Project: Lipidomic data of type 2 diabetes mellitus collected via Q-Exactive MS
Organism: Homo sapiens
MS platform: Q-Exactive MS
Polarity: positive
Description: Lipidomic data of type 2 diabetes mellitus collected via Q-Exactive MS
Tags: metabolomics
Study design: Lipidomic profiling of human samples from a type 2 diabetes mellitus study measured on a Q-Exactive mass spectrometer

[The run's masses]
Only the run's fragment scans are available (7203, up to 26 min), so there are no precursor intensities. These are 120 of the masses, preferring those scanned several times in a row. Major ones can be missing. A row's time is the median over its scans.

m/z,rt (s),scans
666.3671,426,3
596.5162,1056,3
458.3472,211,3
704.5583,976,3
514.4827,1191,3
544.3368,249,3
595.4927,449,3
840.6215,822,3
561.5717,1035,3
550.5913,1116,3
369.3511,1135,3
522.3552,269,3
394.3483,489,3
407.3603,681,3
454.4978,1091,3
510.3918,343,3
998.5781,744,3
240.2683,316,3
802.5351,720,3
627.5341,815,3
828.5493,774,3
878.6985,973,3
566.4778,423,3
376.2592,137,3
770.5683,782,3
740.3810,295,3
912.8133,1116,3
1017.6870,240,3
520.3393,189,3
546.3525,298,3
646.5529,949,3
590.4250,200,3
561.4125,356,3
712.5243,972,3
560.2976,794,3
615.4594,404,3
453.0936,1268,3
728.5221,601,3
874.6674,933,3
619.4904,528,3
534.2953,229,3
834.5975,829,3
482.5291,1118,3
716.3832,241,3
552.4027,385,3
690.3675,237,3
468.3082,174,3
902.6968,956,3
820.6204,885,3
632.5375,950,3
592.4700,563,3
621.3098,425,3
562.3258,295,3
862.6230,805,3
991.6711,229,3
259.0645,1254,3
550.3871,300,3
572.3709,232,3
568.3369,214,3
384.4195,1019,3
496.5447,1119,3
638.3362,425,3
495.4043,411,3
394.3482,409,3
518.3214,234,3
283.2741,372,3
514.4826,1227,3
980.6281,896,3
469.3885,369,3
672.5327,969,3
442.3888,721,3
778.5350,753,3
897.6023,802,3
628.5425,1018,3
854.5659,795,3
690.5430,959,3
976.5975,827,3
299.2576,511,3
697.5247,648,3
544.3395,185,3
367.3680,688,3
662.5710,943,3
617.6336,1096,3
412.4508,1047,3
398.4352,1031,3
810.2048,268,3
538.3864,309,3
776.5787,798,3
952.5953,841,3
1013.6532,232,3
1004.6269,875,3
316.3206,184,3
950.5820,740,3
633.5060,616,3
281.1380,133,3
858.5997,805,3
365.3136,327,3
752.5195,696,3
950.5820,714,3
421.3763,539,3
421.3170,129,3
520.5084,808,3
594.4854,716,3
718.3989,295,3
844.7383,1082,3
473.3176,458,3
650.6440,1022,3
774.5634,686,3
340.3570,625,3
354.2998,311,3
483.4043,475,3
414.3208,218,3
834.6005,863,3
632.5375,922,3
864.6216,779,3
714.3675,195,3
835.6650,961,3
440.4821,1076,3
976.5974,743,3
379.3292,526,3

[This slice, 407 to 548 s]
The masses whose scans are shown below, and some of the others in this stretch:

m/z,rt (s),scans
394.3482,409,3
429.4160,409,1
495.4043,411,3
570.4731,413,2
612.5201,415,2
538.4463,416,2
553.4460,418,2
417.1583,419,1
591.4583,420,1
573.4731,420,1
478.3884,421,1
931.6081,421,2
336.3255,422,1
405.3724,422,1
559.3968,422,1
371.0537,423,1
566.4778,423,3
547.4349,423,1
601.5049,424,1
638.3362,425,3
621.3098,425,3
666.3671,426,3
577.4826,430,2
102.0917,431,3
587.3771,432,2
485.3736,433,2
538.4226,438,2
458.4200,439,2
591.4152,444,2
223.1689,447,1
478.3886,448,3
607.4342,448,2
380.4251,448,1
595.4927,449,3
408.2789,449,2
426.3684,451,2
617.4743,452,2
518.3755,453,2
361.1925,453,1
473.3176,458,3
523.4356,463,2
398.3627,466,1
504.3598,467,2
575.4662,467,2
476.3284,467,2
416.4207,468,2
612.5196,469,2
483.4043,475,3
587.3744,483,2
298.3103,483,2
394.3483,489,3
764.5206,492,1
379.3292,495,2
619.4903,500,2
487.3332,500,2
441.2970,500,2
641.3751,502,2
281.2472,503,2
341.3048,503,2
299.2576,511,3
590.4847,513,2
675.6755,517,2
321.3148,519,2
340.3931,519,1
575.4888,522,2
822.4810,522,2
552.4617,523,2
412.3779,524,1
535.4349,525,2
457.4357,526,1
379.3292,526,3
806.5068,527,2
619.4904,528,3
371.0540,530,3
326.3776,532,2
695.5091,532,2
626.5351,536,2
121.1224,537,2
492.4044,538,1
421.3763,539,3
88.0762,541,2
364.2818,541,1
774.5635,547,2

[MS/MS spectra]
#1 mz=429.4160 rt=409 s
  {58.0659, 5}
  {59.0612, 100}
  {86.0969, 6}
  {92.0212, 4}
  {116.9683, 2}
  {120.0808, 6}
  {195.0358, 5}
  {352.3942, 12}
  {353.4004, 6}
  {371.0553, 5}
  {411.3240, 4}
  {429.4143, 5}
Fragments with one fitting formula: 120.0808 C8H10N+, 86.0969 C5H12N+. Formula: undetermined. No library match.

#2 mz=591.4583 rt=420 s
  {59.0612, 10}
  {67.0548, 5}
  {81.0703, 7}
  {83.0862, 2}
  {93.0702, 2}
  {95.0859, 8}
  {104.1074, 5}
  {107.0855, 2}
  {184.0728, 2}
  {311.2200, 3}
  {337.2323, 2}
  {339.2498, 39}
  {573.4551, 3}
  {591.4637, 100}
Fragments with one fitting formula: 107.0855 C8H11+, 104.1074 C5H14NO+, 95.0859 C7H11+, 93.0702 C7H9+, 83.0862 C6H11+, 81.0703 C6H9+, 67.0548 C5H7+. Formula: undetermined. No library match.

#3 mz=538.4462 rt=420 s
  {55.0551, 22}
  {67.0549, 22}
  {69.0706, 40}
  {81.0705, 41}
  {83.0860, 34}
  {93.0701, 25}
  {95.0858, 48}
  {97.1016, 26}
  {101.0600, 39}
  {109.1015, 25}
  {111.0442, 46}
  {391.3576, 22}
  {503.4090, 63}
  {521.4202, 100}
Tentative composition C32H60NO5+. This scan alone may not settle the call.
Annotated peaks:
  55.0551: C4H7+
  67.0549: C5H7+
  69.0706: C5H9+
  81.0705: C6H9+
  83.0860: C6H11+
  93.0701: C7H9+
  95.0858: C7H11+
  97.1016: C7H13+
  101.0600: C5H9O2+
  109.1015: C8H13+
  111.0442: C6H7O2+
  391.3576: C26H47O2+
  503.4090: C32H55O4+ (loss of H2O + NH3)
  521.4202: C32H57O5+ (loss of NH3)

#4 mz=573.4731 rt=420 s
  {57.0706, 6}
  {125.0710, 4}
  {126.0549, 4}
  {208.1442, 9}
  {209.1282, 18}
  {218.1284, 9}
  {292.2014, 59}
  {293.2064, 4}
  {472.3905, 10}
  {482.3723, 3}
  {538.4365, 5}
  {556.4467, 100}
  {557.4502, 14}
Ion C34H61N4O3+, likely [M+NH4]+ of C34H57N3O3; structure open.

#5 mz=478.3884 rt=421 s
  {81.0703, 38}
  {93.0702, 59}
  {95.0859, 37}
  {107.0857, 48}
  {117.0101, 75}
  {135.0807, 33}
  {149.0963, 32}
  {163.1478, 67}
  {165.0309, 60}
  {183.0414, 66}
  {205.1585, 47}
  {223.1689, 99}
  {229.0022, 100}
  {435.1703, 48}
Tentative composition C29H52NO4+.
Annotated peaks:
  81.0703: C6H9+
  93.0702: C7H9+
  95.0859: C7H11+
  107.0857: C8H11+
  135.0807: C9H11O+
  149.0963: C10H13O+
  163.1478: C12H19+
  205.1585: C14H21O+
  223.1689: C14H23O2+

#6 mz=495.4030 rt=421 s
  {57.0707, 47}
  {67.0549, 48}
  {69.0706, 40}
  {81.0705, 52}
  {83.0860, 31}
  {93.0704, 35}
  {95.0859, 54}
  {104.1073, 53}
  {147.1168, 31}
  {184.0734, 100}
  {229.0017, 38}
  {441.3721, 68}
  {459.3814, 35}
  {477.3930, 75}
Neutral losses: H2O to 477.3930, 3 H2O to 441.3721. Fragments with one fitting formula: 147.1168 C11H15+, 104.1073 C5H14NO+, 95.0859 C7H11+, 93.0704 C7H9+, 83.0860 C6H11+, 81.0705 C6H9+, 67.0549 C5H7+. Formula: undetermined. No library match.

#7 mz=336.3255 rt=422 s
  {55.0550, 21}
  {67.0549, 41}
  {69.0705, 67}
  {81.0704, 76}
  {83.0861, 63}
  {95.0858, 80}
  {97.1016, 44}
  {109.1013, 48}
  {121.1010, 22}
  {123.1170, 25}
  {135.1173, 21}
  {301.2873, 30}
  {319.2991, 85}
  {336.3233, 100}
Neutral losses: NH3 to 319.2991. Fragments with one fitting formula: 135.1173 C10H15+, 123.1170 C9H15+, 121.1010 C9H13+, 109.1013 C8H13+, 97.1016 C7H13+, 95.0858 C7H11+, 83.0861 C6H11+, 81.0704 C6H9+, 69.0705 C5H9+, 67.0549 C5H7+. Formula: undetermined. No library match.

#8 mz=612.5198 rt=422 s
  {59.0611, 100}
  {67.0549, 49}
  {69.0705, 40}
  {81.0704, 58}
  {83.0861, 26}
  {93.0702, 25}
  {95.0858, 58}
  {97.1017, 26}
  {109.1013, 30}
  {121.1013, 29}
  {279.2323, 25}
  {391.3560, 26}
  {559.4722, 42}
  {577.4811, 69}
Tentative composition C36H70NO6+.
Annotated peaks:
  67.0549: C5H7+
  69.0705: C5H9+
  81.0704: C6H9+
  83.0861: C6H11+
  93.0702: C7H9+
  95.0858: C7H11+
  97.1017: C7H13+
  109.1013: C8H13+
  121.1013: C9H13+
  279.2323: C18H31O2+
  559.4722: C36H63O4+ (loss of 2 H2O + NH3)

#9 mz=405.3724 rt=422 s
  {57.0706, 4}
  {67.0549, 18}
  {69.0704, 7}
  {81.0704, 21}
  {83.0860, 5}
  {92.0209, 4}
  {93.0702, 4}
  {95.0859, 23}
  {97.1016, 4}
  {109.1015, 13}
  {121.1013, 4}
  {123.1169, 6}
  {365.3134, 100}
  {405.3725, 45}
Tentative composition C27H49O2+.

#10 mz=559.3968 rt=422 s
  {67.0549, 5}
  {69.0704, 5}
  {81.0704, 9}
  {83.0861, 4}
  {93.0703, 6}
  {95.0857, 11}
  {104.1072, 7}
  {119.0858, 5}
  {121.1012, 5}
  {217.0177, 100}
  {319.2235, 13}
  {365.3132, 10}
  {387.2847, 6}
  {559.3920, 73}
Fragments with one fitting formula: 104.1072 C5H14NO+, 95.0857 C7H11+, 93.0703 C7H9+, 81.0704 C6H9+, 69.0704 C5H9+, 67.0549 C5H7+. Formula: undetermined. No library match.

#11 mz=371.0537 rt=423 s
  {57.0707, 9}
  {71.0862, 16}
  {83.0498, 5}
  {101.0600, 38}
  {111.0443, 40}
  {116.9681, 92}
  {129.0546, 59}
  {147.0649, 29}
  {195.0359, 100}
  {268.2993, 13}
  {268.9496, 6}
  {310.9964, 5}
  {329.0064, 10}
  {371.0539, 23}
Likely metal adduct ion. This scan alone may not settle the call.

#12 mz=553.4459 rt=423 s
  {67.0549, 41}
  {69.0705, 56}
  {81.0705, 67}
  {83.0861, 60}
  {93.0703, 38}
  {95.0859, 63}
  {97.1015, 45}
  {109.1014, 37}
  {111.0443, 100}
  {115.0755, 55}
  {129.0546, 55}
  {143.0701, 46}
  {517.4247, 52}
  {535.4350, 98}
Fragments with one fitting formula: 129.0546 C6H9O3+, 115.0755 C6H11O2+, 111.0443 C6H7O2+, 109.1014 C8H13+, 97.1015 C7H13+, 95.0859 C7H11+, 93.0703 C7H9+, 83.0861 C6H11+, 81.0705 C6H9+, 69.0705 C5H9+, 67.0549 C5H7+. Formula: undetermined. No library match.

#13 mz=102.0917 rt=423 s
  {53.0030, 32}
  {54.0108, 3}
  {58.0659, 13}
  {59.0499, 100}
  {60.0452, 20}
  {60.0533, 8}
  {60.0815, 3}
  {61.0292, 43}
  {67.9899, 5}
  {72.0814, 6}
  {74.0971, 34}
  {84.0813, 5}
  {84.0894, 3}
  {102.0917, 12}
Tentative composition C5H12NO+.
Annotated peaks:
  58.0659: C3H8N+ (loss of C2H4O)
  59.0499: C3H7O+ (loss of C2H5N)
  60.0452: C2H6NO+ (loss of C3H6)
  72.0814: C4H10N+ (loss of CH2O)
  74.0971: C4H12N+ (loss of CO)
  84.0813: C5H10N+ (loss of H2O)
  102.0917: C5H12NO+ (precursor)

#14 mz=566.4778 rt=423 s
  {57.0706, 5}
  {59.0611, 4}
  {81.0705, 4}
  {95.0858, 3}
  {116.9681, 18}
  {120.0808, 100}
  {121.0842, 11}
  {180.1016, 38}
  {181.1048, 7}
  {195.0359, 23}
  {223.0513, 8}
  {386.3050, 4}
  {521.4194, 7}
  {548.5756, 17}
Tentative composition C34H64NO5+. This scan alone may not settle the call.
Annotated peaks:
  57.0706: C4H9+
  81.0705: C6H9+
  180.1016: C10H14NO2+

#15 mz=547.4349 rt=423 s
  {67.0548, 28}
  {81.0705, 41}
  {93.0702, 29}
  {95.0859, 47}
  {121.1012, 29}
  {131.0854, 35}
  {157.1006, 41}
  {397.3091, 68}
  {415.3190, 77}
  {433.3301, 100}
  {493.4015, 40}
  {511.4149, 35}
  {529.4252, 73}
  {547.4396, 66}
Tentative composition C34H59O5+.
Annotated peaks:
  67.0548: C5H7+
  81.0705: C6H9+
  93.0702: C7H9+
  95.0859: C7H11+
  121.1012: C9H13+
  131.0854: C10H11+
  157.1006: C12H13+
  511.4149: C34H55O3+ (loss of 2 H2O)
  529.4252: C34H57O4+ (loss of H2O)
  547.4396: C34H59O5+ (precursor)

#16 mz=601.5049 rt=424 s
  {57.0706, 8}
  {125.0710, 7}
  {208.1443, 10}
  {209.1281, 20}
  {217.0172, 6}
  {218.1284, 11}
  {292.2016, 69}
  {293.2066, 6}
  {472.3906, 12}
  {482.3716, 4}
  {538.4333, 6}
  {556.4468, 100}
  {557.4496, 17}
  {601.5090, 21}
Fragments with one fitting formula: 125.0710 C6H9N2O+, 57.0706 C4H9+. Formula: undetermined. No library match.

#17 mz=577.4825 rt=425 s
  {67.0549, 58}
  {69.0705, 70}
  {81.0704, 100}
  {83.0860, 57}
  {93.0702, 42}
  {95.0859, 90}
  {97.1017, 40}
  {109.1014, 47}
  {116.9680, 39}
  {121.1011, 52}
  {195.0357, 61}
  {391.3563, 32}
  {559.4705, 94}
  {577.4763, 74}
Fragments with one fitting formula: 121.1011 C9H13+, 109.1014 C8H13+, 97.1017 C7H13+, 95.0859 C7H11+, 93.0702 C7H9+, 83.0860 C6H11+, 81.0704 C6H9+, 69.0705 C5H9+, 67.0549 C5H7+. Formula: undetermined. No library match.

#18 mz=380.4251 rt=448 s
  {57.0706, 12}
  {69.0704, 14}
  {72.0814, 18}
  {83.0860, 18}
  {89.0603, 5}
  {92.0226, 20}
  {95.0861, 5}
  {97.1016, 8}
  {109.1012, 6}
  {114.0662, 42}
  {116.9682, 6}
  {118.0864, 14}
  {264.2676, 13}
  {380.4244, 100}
Fragments with one fitting formula: 118.0864 C5H12NO2+, 114.0662 C4H8N3O+, 109.1012 C8H13+, 97.1016 C7H13+, 95.0861 C7H11+, 89.0603 C4H9O2+, 83.0860 C6H11+, 72.0814 C4H10N+, 69.0704 C5H9+. Formula: undetermined. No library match.

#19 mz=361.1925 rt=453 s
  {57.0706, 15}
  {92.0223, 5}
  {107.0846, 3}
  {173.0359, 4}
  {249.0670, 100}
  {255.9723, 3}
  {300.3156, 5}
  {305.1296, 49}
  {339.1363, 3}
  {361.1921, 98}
Ion C21H30O3P+, likely [M+H]+ of C21H29O3P; structure open.

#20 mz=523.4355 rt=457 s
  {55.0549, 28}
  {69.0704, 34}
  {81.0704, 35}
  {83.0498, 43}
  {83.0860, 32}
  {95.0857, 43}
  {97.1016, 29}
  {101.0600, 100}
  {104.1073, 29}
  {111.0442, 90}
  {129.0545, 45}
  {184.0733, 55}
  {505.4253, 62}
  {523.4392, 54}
The ion is best explained as C32H59O5+.
Annotated peaks:
  55.0549: C4H7+
  69.0704: C5H9+
  81.0704: C6H9+
  83.0498: C5H7O+
  83.0860: C6H11+
  95.0857: C7H11+
  97.1016: C7H13+
  101.0600: C5H9O2+
  111.0442: C6H7O2+
  129.0545: C6H9O3+
  505.4253: C32H57O4+ (loss of H2O)
  523.4392: C32H59O5+ (precursor)

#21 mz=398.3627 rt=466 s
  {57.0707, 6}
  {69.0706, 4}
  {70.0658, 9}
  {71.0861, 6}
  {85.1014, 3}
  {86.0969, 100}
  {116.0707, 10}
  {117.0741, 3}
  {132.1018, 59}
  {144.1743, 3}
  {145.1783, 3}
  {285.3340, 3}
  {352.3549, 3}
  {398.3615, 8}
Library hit: CCCCCCCCCCCCCCCCCC(=O)NC(CC(C)C)C(=O)O; C24H47NO3; [M+H]+. Chain isomers are possible.
Annotated peaks:
  71.0861: C5H11+
  85.1014: C6H13+
  86.0969: C5H12N+
  132.1018: C6H14NO2+
  398.3615: C24H48NO3+ (precursor)

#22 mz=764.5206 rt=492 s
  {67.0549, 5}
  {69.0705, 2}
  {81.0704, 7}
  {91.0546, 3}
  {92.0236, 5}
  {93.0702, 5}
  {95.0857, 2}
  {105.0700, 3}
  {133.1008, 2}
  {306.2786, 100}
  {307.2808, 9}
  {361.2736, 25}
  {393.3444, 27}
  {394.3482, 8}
Tentative composition C43H75NO8P+.

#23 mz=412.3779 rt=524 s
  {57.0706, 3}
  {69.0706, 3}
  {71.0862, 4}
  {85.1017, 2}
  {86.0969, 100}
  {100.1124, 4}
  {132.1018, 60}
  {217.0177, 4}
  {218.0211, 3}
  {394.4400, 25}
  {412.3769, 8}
Composition C25H50NO3+; not identified further.
Annotated peaks:
  86.0969: C5H12N+
  100.1124: C6H14N+
  132.1018: C6H14NO2+
  412.3769: C25H50NO3+ (precursor)

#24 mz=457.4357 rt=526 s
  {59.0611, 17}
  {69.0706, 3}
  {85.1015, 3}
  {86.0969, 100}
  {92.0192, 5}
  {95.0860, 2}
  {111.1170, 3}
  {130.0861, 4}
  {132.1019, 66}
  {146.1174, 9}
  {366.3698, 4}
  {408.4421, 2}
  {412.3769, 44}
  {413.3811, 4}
Ion C27H57N2O3+, likely [M+NH4]+ of C27H53NO3; structure open.
Annotated peaks:
  59.0611: C2H7N2+
  86.0969: C5H12N+
  130.0861: C6H12NO2+
  132.1019: C6H14NO2+
  146.1174: C7H16NO2+
Chance of each structure for C27H53NO3 [M+NH4]+:
  0.17 2-(henicosanoylamino)-4-methylpentanoic acid, CCCCCCCCCCCCCCCCCCCCC(=O)NC(CC(C)C)C(=O)O (in silico)
  0.03 2-(henicosanoylamino)-3-methylpentanoic acid, CCCCCCCCCCCCCCCCCCCCC(=O)NC(C(=O)O)C(C)CC (in silico)
  0.80 none of these

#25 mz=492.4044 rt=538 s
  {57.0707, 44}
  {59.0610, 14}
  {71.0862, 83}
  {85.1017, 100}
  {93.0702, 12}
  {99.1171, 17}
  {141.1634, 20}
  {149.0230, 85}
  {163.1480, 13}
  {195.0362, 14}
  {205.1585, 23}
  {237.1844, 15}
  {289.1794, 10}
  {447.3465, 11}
Ion C30H54NO4+, likely [M+NH4]+ of C30H50O4; structure open.
Annotated peaks:
  57.0707: C4H9+
  71.0862: C5H11+
  85.1017: C6H13+
  93.0702: C7H9+
  99.1171: C7H15+
  141.1634: C10H21+
  149.0230: C8H5O3+
  163.1480: C12H19+
  205.1585: C14H21O+
  447.3465: C28H47O4+ (loss of C2H7N)
Chance of each structure for C30H50O4 [M+NH4]+:
  0.10 Diundecyl phthalate, CCCCCCCCCCCOC(=O)c1ccccc1C(=O)OCCCCCCCCCCC
  0.90 none of these

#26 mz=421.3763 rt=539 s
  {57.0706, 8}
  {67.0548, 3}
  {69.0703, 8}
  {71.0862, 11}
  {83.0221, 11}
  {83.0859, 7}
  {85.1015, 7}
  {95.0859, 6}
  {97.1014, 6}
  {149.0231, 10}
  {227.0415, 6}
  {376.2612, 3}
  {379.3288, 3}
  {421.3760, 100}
Fragments with one fitting formula: 97.1014 C7H13+, 95.0859 C7H11+, 85.1015 C6H13+, 83.0859 C6H11+, 71.0862 C5H11+, 69.0703 C5H9+, 67.0548 C5H7+, 57.0706 C4H9+. Formula: undetermined. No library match.

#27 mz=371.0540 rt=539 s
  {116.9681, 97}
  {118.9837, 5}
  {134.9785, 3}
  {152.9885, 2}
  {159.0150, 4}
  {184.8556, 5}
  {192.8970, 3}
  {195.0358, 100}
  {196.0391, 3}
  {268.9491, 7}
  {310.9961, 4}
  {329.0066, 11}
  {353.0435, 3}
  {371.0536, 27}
Likely metal adduct ion.

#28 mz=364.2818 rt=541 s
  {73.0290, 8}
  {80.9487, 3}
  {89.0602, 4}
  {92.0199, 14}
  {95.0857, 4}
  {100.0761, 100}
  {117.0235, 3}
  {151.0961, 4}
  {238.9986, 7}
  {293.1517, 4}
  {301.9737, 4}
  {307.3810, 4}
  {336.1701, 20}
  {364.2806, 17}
Fragments with one fitting formula: 100.0761 C5H10NO+, 73.0290 C3H5O2+. Formula: undetermined. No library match.

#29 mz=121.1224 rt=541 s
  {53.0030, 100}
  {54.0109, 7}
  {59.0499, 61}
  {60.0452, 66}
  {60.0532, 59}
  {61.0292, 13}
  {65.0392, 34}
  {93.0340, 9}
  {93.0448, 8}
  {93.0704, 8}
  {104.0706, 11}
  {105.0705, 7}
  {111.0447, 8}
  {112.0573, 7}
Formula: undetermined. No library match.

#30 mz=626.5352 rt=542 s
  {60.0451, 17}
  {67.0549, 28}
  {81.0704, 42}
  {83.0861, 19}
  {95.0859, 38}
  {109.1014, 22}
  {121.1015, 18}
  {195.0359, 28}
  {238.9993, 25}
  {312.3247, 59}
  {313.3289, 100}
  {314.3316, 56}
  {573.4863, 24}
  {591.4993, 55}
Ion C37H72NO6+, likely [M+NH4]+ of C37H68O6; structure open.

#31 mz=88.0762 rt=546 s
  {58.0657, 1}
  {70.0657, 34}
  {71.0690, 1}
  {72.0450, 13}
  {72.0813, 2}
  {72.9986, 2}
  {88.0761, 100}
Ion C4H10NO+, likely [M+H]+ of C4H9NO; structure open.
Annotated peaks:
  70.0657: C4H8N+ (loss of H2O)
  72.0450: C3H6NO+ (loss of CH4)
  88.0761: C4H10NO+ (precursor)

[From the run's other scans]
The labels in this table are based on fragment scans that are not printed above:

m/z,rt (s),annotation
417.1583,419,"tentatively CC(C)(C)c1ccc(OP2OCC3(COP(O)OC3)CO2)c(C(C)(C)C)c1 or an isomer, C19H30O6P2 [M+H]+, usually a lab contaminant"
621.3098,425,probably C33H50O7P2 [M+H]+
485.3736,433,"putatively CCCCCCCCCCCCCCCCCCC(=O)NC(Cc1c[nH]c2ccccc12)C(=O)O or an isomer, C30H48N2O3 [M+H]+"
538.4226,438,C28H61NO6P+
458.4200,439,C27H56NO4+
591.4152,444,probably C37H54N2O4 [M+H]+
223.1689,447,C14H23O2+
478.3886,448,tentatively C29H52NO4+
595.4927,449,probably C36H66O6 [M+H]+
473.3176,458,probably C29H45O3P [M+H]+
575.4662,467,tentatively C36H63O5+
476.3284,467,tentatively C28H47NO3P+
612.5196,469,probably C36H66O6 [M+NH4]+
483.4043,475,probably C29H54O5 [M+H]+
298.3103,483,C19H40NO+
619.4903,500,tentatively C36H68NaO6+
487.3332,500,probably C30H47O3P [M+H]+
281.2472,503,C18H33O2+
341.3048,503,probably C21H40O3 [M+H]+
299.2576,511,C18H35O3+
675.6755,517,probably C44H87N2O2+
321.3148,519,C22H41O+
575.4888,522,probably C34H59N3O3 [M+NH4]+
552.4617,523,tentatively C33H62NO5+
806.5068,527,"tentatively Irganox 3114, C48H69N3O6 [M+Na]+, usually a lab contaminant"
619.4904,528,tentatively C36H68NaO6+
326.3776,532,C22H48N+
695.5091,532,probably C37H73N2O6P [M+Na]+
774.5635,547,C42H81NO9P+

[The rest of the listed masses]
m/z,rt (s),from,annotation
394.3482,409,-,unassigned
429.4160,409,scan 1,unassigned
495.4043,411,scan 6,unassigned
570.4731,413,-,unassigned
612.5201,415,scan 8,tentatively C36H70NO6+
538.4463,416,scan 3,tentatively C32H60NO5+
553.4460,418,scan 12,unassigned
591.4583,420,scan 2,unassigned
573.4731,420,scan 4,probably C34H57N3O3 [M+NH4]+
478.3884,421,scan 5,tentatively C29H52NO4+
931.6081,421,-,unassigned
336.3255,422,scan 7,unassigned
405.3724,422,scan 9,tentatively C27H49O2+
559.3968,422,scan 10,unassigned
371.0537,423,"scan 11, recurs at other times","probably a metal adduct ion (perhaps background, or a peak's tail)"
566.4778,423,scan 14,tentatively C34H64NO5+
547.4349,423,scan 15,tentatively C34H59O5+
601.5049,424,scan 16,unassigned
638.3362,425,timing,probably [M+NH4]+ of the molecule that gives 621.3098 (C33H50O7P2)
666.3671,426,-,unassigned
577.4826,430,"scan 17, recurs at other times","unassigned (perhaps background, or a peak's tail)"
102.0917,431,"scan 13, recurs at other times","tentatively C5H12NO+ (perhaps background, or a peak's tail)"
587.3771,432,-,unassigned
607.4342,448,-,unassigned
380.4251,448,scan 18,unassigned
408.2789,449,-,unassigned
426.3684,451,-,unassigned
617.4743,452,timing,probably [M+Na]+ of the molecule that gives 595.4927 (C36H66O6)
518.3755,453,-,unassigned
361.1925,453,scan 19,probably C21H29O3P [M+H]+
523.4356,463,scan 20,C32H59O5+
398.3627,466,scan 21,"putatively CCCCCCCCCCCCCCCCCC(=O)NC(CC(C)C)C(=O)O or an isomer, C24H47NO3 [M+H]+"
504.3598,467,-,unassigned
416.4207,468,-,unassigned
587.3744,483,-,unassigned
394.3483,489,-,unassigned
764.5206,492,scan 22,tentatively C43H75NO8P+
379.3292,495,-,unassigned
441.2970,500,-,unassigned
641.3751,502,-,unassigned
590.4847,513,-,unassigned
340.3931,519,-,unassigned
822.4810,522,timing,"probably [M+K]+ of the molecule that gives 806.5068 (tentatively Irganox 3114), usually a lab contaminant"
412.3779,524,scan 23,C25H50NO3+
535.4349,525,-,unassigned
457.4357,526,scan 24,probably C27H53NO3 [M+NH4]+
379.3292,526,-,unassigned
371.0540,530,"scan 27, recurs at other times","probably a metal adduct ion (perhaps background, or a peak's tail)"
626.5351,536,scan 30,probably C37H68O6 [M+NH4]+
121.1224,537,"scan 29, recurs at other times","unassigned (perhaps background, or a peak's tail)"
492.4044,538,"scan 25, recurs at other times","probably C30H50O4 [M+NH4]+ (perhaps background, or a peak's tail)"
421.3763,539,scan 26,unassigned
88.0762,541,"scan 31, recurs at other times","probably C4H9NO [M+H]+ (perhaps background, or a peak's tail)"
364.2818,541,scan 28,unassigned

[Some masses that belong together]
- At 425 s, 2 masses probably come from one molecule, C33H50O7P2: 621.3098 [M+H]+ and 638.3362 [M+NH4]+.
- At 449 s, 2 masses probably come from one molecule, C36H66O6: 595.4927 [M+H]+ and 617.4743 [M+Na]+.
- At 527 s, 2 masses probably come from one molecule, tentatively Irganox 3114 (C48H69N3O6), usually a lab contaminant: 806.5068 [M+Na]+ and 822.4810 [M+K]+.